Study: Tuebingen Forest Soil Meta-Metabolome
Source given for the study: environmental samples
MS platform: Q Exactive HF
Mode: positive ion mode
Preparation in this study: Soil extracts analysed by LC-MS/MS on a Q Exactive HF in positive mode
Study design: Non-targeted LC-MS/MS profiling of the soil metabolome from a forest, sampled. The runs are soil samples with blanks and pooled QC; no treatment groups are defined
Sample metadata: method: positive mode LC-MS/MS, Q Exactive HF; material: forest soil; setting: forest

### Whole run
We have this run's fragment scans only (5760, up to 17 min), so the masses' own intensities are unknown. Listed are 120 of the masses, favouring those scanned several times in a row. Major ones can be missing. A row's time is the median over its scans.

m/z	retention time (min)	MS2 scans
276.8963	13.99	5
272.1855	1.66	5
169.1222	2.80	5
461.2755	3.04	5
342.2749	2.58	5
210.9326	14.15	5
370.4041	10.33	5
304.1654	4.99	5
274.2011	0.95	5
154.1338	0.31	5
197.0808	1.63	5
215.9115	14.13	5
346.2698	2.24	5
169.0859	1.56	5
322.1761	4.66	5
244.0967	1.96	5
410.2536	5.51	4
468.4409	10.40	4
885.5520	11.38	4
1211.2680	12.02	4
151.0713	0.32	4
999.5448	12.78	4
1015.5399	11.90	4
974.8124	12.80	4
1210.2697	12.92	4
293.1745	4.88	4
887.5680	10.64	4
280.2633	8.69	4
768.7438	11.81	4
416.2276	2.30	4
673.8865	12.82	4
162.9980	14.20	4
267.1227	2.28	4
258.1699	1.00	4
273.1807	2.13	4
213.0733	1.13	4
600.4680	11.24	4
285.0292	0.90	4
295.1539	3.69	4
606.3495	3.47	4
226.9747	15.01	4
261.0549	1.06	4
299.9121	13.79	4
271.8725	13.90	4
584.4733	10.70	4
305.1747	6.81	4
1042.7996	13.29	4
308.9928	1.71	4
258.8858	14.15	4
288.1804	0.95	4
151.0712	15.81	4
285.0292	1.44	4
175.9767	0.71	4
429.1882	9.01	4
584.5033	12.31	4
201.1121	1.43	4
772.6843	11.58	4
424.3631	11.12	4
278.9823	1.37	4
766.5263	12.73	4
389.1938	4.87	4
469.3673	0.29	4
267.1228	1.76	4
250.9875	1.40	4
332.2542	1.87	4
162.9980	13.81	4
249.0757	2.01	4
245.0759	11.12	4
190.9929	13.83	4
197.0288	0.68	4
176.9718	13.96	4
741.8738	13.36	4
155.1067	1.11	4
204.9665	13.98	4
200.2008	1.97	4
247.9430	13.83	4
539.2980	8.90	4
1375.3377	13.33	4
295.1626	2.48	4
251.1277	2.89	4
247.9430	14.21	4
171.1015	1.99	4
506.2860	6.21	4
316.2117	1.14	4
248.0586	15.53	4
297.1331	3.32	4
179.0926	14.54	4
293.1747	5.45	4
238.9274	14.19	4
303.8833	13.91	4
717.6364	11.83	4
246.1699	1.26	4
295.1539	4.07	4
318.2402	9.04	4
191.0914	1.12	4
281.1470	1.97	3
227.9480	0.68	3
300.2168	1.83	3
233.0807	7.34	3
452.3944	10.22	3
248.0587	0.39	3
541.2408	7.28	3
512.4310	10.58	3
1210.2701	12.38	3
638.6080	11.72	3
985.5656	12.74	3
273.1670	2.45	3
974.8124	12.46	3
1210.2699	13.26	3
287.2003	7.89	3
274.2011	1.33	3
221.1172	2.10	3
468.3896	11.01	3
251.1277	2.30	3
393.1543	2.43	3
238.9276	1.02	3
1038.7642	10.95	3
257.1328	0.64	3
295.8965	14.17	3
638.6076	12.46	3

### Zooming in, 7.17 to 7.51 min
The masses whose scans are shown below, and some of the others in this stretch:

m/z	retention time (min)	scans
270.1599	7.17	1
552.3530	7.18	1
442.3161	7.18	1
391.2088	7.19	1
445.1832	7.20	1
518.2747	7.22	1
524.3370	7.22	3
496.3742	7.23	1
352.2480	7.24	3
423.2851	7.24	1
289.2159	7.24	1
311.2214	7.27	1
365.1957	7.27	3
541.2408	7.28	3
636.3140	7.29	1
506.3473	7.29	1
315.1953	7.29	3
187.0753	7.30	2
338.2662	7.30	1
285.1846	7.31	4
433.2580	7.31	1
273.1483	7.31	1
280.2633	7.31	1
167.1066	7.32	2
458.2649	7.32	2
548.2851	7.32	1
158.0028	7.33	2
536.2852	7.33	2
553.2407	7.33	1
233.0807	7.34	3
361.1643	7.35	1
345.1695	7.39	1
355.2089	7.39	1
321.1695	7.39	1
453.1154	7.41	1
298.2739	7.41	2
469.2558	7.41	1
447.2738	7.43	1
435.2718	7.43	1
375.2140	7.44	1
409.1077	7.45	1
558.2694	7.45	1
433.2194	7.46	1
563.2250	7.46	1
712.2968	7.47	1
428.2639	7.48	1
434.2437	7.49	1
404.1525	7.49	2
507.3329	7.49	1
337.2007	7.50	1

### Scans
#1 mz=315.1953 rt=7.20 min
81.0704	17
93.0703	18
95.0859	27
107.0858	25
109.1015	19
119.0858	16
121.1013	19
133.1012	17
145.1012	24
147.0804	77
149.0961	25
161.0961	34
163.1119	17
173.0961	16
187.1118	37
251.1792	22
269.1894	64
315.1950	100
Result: Composition C20H27O3+; not identified further. Confidence 1.00. Likely class: Prenol lipids. Possibly formed in the source.
Assigned peaks:
  81.0704 C6H9+
  93.0703 C7H9+
  95.0859 C7H11+
  107.0858 C8H11+
  109.1015 C8H13+
  119.0858 C9H11+
  161.0961 C11H13O+
  163.1119 C11H15O+
  173.0961 C12H13O+
  187.1118 C13H15O+
  251.1792 C19H23+ loss of CH2O2 + H2O
  315.1950 precursor

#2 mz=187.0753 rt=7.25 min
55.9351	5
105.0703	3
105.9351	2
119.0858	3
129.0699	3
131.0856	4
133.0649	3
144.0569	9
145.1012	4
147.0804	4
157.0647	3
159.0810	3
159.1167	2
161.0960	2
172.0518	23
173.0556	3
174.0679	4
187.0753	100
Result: Composition C12H11O2+; not identified further. Confidence 0.99.
Assigned peaks:
  105.0703 C8H9+ loss of C4H2O2
  129.0699 C10H9+ loss of C2H2O2
  133.0649 C9H9O+ loss of C3H2O
  144.0569 C10H8O+•
  157.0647 C11H9O+ loss of CH2O
  159.0810 C11H11O+ loss of CO
  172.0518 C11H8O2+•
  174.0679 C11H10O2+•
  187.0753 precursor

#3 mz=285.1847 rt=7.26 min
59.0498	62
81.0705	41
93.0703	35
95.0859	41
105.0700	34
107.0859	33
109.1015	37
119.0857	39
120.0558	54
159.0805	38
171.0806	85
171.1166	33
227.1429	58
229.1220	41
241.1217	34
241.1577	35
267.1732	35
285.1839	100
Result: Composition C19H25O2+; not identified further. Confidence 0.99.
Assigned peaks:
  59.0498 C3H7O+
  81.0705 C6H9+
  93.0703 C7H9+
  95.0859 C7H11+
  105.0700 C8H9+
  107.0859 C8H11+
  109.1015 C8H13+
  119.0857 C9H11+
  159.0805 C11H11O+
  171.0806 C12H11O+
  171.1166 C13H15+
  227.1429 C16H19O+ loss of C3H6O
  229.1220 C15H17O2+ loss of C4H8
  285.1839 precursor

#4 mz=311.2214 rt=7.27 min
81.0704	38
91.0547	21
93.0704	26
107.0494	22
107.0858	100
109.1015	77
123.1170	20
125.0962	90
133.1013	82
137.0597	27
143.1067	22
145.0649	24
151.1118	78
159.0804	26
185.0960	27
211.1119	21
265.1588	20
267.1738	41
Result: Composition C18H31O4+; not identified further. Confidence 1.00.
Assigned peaks:
  81.0704 C6H9+
  91.0547 C7H7+
  93.0704 C7H9+
  107.0494 C7H7O+
  107.0858 C8H11+
  109.1015 C8H13+
  123.1170 C9H15+
  125.0962 C8H13O+
  137.0597 C8H9O2+
  143.1067 C8H15O2+
  145.0649 C10H9O+
  151.1118 C10H15O+
  159.0804 C11H11O+

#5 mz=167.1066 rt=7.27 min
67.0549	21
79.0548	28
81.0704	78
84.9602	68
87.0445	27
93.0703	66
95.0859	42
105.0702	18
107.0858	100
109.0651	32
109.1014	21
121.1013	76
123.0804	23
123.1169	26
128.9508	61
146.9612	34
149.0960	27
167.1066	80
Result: Composition C10H15O2+; not identified further. Confidence 1.00.
Assigned peaks:
  67.0549 C5H7+
  79.0548 C6H7+ loss of C4H8O2
  81.0704 C6H9+ loss of C4H6O2
  87.0445 C4H7O2+ loss of C6H8
  93.0703 C7H9+ loss of C3H6O2
  95.0859 C7H11+ loss of C3H4O2
  105.0702 C8H9+ loss of C2H6O2
  107.0858 C8H11+ loss of C2H4O2
  109.0651 C7H9O+ loss of C3H6O
  109.1014 C8H13+ loss of C2H2O2
  123.1169 C9H15+ loss of CO2
  167.1066 precursor

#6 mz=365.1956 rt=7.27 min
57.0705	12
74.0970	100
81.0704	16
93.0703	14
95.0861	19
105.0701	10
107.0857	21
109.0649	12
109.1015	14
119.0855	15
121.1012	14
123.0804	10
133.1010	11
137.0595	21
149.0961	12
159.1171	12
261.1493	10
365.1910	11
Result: C20H29O6+; most likely C20H28O6 as [M+H]+. No structure assigned. Confidence 0.87.
Assigned peaks:
  57.0705 C4H9+
  81.0704 C6H9+
  93.0703 C7H9+
  95.0861 C7H11+
  105.0701 C8H9+
  107.0857 C8H11+
  109.0649 C7H9O+
  109.1015 C8H13+
  119.0855 C9H11+
  137.0595 C8H9O2+
  261.1493 C16H21O3+

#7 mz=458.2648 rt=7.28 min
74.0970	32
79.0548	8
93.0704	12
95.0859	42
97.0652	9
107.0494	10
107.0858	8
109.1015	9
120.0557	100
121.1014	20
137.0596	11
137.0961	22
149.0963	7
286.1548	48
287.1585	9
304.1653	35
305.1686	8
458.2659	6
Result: Best formula C25H35N3O5 as [M+H]+; not identified further.
Assigned peaks:
  74.0970 C4H12N+
  79.0548 C6H7+
  93.0704 C7H9+
  95.0859 C7H11+
  97.0652 C6H9O+
  107.0494 C7H7O+
  107.0858 C8H11+
  109.1015 C8H13+
  120.0557 C6H6N3+
  137.0596 C8H9O2+
  137.0961 C9H13O+
  286.1548 C16H20N3O2+
  304.1653 C16H22N3O3+
  458.2659 precursor

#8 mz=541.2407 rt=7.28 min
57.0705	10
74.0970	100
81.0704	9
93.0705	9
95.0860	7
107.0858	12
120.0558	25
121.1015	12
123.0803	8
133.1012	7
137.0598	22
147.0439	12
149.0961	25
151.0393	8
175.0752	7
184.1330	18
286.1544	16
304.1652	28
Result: Small ions: 120.0558 C6H6N3+, 107.0858 C8H11+, 95.0860 C7H11+, 93.0705 C7H9+, 81.0704 C6H9+, 74.0970 C4H12N+, 57.0705 C4H9+. No formula scored well. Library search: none.

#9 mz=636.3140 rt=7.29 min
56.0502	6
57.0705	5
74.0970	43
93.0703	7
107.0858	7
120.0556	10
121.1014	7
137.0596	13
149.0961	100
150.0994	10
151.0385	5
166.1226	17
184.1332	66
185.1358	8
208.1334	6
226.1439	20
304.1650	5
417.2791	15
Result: Small ions: 166.1226 C10H16NO+, 120.0556 C6H6N3+, 107.0858 C8H11+, 93.0703 C7H9+, 74.0970 C4H12N+. No formula scored well. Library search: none.

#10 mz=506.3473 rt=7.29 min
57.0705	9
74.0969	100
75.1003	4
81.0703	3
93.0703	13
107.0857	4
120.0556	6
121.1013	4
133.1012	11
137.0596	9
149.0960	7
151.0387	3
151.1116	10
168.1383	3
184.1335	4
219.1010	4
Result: Composition C29H48NO6+; not identified further. Confidence 0.91.
Assigned peaks:
  57.0705 C4H9+
  93.0703 C7H9+
  137.0596 C8H9O2+
  151.1116 C10H15O+

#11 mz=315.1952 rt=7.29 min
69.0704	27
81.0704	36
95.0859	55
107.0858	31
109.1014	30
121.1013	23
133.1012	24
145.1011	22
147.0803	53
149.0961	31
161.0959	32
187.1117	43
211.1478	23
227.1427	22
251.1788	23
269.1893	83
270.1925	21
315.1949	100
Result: Composition C20H27O3+; not identified further. Confidence 1.00.
Assigned peaks:
  69.0704 C5H9+
  81.0704 C6H9+
  95.0859 C7H11+
  107.0858 C8H11+
  109.1014 C8H13+
  161.0959 C11H13O+
  187.1117 C13H15O+
  211.1478 C16H19+
  227.1427 C16H19O+ loss of C4H8O2
  315.1949 precursor

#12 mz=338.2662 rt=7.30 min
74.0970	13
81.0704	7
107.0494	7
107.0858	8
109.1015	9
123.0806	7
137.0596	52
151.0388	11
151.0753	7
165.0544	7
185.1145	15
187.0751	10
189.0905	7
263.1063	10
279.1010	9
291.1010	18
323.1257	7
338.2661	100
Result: Composition C18H37NNaO3+; not identified further. This ion alone may not settle the call.

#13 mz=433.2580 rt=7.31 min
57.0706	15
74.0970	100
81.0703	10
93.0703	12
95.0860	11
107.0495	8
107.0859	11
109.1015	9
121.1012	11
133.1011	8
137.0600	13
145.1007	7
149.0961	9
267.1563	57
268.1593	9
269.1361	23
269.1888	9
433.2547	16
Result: Best ion formula, uncertain: C25H37O6+. Some main peaks are unassigned, so the spectrum may be mixed.

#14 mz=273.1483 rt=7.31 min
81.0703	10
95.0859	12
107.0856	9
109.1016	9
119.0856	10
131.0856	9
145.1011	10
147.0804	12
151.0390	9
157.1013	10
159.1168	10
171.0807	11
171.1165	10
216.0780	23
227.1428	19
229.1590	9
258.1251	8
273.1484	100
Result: Composition C17H21O3+; not identified further. Confidence 0.99.
Assigned peaks:
  81.0703 C6H9+
  95.0859 C7H11+
  107.0856 C8H11+
  109.1016 C8H13+
  119.0856 C9H11+
  151.0390 C8H7O3+
  157.1013 C12H13+
  171.0807 C12H11O+
  171.1165 C13H15+
  216.0780 C13H12O3+•
  227.1428 C16H19O+ loss of CH2O2
  229.1590 C16H21O+ loss of CO2
  258.1251 C16H18O3+•
  273.1484 precursor

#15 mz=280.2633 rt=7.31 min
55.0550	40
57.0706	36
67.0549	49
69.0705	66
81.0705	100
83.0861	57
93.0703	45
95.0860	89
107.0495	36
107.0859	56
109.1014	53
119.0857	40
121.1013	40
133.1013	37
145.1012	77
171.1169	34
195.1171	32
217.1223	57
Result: Best ion formula, uncertain: C18H34NO+. Confidence 0.88.
Assigned peaks:
  55.0550 C4H7+
  57.0706 C4H9+
  67.0549 C5H7+
  69.0705 C5H9+
  81.0705 C6H9+
  83.0861 C6H11+
  93.0703 C7H9+
  95.0860 C7H11+
  107.0495 C7H7O+
  107.0859 C8H11+
  109.1014 C8H13+
  119.0857 C9H11+

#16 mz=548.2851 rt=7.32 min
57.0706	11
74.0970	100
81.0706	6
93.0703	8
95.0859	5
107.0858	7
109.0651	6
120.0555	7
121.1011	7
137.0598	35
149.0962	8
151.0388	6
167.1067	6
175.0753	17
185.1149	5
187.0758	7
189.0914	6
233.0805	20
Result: Best ion formula, uncertain: C29H42NO9+. Confidence 0.57.
Assigned peaks:
  57.0706 C4H9+
  81.0706 C6H9+
  93.0703 C7H9+
  95.0859 C7H11+
  107.0858 C8H11+
  109.0651 C7H9O+
  137.0598 C8H9O2+
  151.0388 C8H7O3+
  167.1067 C10H15O2+
  175.0753 C11H11O2+
  187.0758 C12H11O2+
  189.0914 C12H13O2+
  233.0805 C13H13O4+

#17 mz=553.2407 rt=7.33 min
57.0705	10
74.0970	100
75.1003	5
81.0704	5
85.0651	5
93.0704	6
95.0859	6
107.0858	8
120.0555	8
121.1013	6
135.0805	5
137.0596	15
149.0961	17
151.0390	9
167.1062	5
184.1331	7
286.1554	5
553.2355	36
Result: C29H38NaO9+; most likely C29H38O9 as [M+Na]+. No structure assigned. Some main peaks are unassigned, so the spectrum may be mixed.

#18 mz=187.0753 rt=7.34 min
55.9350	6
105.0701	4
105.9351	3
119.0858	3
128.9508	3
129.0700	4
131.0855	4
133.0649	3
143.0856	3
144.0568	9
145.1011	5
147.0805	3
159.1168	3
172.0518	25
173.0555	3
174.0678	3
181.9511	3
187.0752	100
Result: Composition C12H11O2+; not identified further. Confidence 0.99.
Assigned peaks:
  105.0701 C8H9+ loss of C4H2O2
  129.0700 C10H9+ loss of C2H2O2
  133.0649 C9H9O+ loss of C3H2O
  143.0856 C11H11+ loss of CO2
  144.0568 C10H8O+•
  172.0518 C11H8O2+•
  174.0678 C11H10O2+•
  187.0752 precursor

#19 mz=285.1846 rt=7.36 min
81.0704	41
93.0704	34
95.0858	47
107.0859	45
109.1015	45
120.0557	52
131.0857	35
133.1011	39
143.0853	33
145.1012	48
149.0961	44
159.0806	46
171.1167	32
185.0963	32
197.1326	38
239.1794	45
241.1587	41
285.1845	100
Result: Composition C19H25O2+; not identified further. Confidence 1.00.
Assigned peaks:
  81.0704 C6H9+
  93.0704 C7H9+
  95.0858 C7H11+
  107.0859 C8H11+
  109.1015 C8H13+
  143.0853 C11H11+
  159.0806 C11H11O+
  171.1167 C13H15+
  185.0963 C13H13O+
  197.1326 C15H17+ loss of C4H8O2
  239.1794 C18H23+ loss of CH2O2
  241.1587 C17H21O+ loss of C2H4O
  285.1845 precursor

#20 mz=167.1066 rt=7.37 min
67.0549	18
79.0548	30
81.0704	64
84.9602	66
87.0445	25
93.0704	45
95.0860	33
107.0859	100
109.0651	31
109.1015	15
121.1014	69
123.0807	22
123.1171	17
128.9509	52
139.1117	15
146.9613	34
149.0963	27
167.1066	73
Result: C10H15O2+; most likely C10H14O2 as [M+H]+. No structure assigned. Confidence 0.92.
Assigned peaks:
  67.0549 C5H7+
  79.0548 C6H7+ loss of C4H8O2
  81.0704 C6H9+ loss of C4H6O2
  87.0445 C4H7O2+ loss of C6H8
  93.0704 C7H9+ loss of C3H6O2
  95.0860 C7H11+ loss of C3H4O2
  107.0859 C8H11+ loss of C2H4O2
  109.0651 C7H9O+ loss of C3H6O
  109.1015 C8H13+ loss of C2H2O2
  123.1171 C9H15+ loss of CO2
  139.1117 C9H15O+ loss of CO
  167.1066 precursor

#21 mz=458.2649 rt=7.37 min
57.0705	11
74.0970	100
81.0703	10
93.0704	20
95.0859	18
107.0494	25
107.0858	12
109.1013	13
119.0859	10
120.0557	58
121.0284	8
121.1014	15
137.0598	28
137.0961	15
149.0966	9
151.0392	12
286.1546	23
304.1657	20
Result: Candidate ion formulas, none certain: C25H36N3O5+, score 0.73. The first would be C25H35N3O5 as [M+H]+. Under C25H36N3O5+: fragment formulas: 304.1657 C16H22N3O3+, 151.0392 C8H7O3+, 137.0961 C9H13O+, 137.0598 C8H9O2+, 121.0284 C7H5O2+, 120.0557 C6H6N3+, 119.0859 C9H11+, 109.1013 C8H13+, 107.0858 C8H11+, 107.0494 C7H7O+, 95.0859 C7H11+, 93.0704 C7H9+, 81.0703 C6H9+, 74.0970 C4H12N+, 57.0705 C4H9+. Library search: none.

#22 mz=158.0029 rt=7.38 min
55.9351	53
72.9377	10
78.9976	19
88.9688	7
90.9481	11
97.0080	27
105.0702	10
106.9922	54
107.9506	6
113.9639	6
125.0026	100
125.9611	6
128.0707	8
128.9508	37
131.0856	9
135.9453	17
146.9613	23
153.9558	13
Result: No formula scored well. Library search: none.

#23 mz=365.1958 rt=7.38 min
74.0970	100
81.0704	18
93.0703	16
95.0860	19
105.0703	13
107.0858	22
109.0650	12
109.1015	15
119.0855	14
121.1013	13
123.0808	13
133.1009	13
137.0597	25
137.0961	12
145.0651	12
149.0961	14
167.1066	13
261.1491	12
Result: C20H29O6+; most likely C20H28O6 as [M+H]+. No structure assigned. Confidence 0.86.
Assigned peaks:
  81.0704 C6H9+
  93.0703 C7H9+
  95.0860 C7H11+
  105.0703 C8H9+
  107.0858 C8H11+
  109.0650 C7H9O+
  109.1015 C8H13+
  119.0855 C9H11+
  137.0597 C8H9O2+
  137.0961 C9H13O+
  145.0651 C10H9O+
  167.1066 C10H15O2+
  261.1491 C16H21O3+

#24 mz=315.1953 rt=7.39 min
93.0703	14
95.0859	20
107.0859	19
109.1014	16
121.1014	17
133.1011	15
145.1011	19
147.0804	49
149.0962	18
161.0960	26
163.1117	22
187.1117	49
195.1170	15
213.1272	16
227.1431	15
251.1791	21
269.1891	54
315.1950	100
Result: C20H27O3+; most likely C20H26O3 as [M+H]+. No structure assigned. Confidence 0.72. Likely class: Prenol lipids.
Assigned peaks:
  93.0703 C7H9+
  95.0859 C7H11+
  107.0859 C8H11+
  109.1014 C8H13+
  161.0960 C11H13O+
  163.1117 C11H15O+
  187.1117 C13H15O+
  195.1170 C15H15+
  213.1272 C15H17O+
  227.1431 C16H19O+ loss of C4H8O2
  251.1791 C19H23+ loss of CH2O2 + H2O
  315.1950 precursor

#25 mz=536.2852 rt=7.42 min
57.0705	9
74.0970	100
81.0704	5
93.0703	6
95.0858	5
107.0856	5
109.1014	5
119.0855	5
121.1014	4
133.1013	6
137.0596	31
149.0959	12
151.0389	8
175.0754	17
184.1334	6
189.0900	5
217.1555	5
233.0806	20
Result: Small ions: 151.0389 C8H7O3+, 95.0858 C7H11+, 93.0703 C7H9+, 81.0704 C6H9+, 74.0970 C4H12N+, 57.0705 C4H9+. No formula scored well. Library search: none.

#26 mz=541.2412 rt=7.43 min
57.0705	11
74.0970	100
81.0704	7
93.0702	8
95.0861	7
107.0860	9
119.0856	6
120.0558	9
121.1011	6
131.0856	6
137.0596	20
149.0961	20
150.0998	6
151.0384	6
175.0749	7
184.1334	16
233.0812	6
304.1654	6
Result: Small ions: 120.0558 C6H6N3+, 119.0856 C9H11+, 107.0860 C8H11+, 95.0861 C7H11+, 93.0702 C7H9+, 81.0704 C6H9+, 74.0970 C4H12N+, 57.0705 C4H9+. No formula scored well. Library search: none.

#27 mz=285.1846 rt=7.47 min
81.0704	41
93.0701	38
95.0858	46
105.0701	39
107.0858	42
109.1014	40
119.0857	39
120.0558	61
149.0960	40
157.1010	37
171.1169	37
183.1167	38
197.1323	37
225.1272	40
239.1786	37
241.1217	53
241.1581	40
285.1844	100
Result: Composition C19H25O2+; not identified further. Confidence 1.00.
Assigned peaks:
  81.0704 C6H9+
  93.0701 C7H9+
  95.0858 C7H11+
  105.0701 C8H9+
  107.0858 C8H11+
  109.1014 C8H13+
  119.0857 C9H11+
  157.1010 C12H13+
  171.1169 C13H15+
  183.1167 C14H15+
  197.1323 C15H17+ loss of C4H8O2
  225.1272 C16H17O+ loss of C3H8O
  285.1844 precursor

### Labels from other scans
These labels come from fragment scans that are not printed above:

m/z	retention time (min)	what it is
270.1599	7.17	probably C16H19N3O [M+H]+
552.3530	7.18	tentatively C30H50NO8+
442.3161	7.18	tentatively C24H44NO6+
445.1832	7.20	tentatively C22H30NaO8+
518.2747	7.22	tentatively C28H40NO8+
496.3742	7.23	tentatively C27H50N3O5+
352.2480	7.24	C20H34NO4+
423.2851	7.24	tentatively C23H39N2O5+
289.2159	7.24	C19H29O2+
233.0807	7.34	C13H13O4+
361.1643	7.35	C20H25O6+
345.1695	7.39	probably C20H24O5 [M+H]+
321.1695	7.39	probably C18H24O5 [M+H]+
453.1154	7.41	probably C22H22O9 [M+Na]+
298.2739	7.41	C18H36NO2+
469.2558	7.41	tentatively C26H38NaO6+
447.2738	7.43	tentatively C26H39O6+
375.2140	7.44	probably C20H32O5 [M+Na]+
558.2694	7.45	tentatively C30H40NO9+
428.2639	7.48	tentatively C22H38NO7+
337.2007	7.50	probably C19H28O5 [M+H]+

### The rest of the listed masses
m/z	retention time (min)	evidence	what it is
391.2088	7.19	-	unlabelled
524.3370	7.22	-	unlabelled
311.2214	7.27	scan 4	C18H31O4+
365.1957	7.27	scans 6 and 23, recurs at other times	probably C20H28O6 [M+H]+ (perhaps background, or a peak's tail)
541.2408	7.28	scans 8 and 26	unlabelled
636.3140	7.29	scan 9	unlabelled
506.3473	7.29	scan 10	C29H48NO6+
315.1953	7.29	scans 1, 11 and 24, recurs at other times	probably C20H26O3 [M+H]+ (perhaps background, or a peak's tail)
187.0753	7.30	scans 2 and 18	C12H11O2+
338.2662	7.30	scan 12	probably C18H37NNaO3+
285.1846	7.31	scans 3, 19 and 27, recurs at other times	C19H25O2+ (perhaps background, or a peak's tail)
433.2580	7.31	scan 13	tentatively C25H37O6+ (the spectrum may be mixed)
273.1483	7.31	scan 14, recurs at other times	C17H21O3+ (perhaps background, or a peak's tail)
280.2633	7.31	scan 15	tentatively C18H34NO+
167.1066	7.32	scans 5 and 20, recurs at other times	probably C10H14O2 [M+H]+ (perhaps background, or a peak's tail)
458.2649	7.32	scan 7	probably C25H35N3O5 [M+H]+
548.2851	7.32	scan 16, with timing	probably [M+NH4]+ of the molecule that gives 553.2407 (C29H38O9)
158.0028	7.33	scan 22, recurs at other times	unlabelled (perhaps background, or a peak's tail)
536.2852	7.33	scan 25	unlabelled
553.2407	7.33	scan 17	probably C29H38O9 [M+Na]+ (the spectrum may be mixed)
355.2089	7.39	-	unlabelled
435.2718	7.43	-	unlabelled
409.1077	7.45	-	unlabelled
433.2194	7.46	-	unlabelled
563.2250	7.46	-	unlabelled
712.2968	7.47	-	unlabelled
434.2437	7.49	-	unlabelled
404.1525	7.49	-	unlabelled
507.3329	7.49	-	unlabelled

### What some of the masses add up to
- At 7.33 min, 2 masses probably come from one molecule, C29H38O9: 553.2407 [M+Na]+ and 548.2851 [M+NH4]+.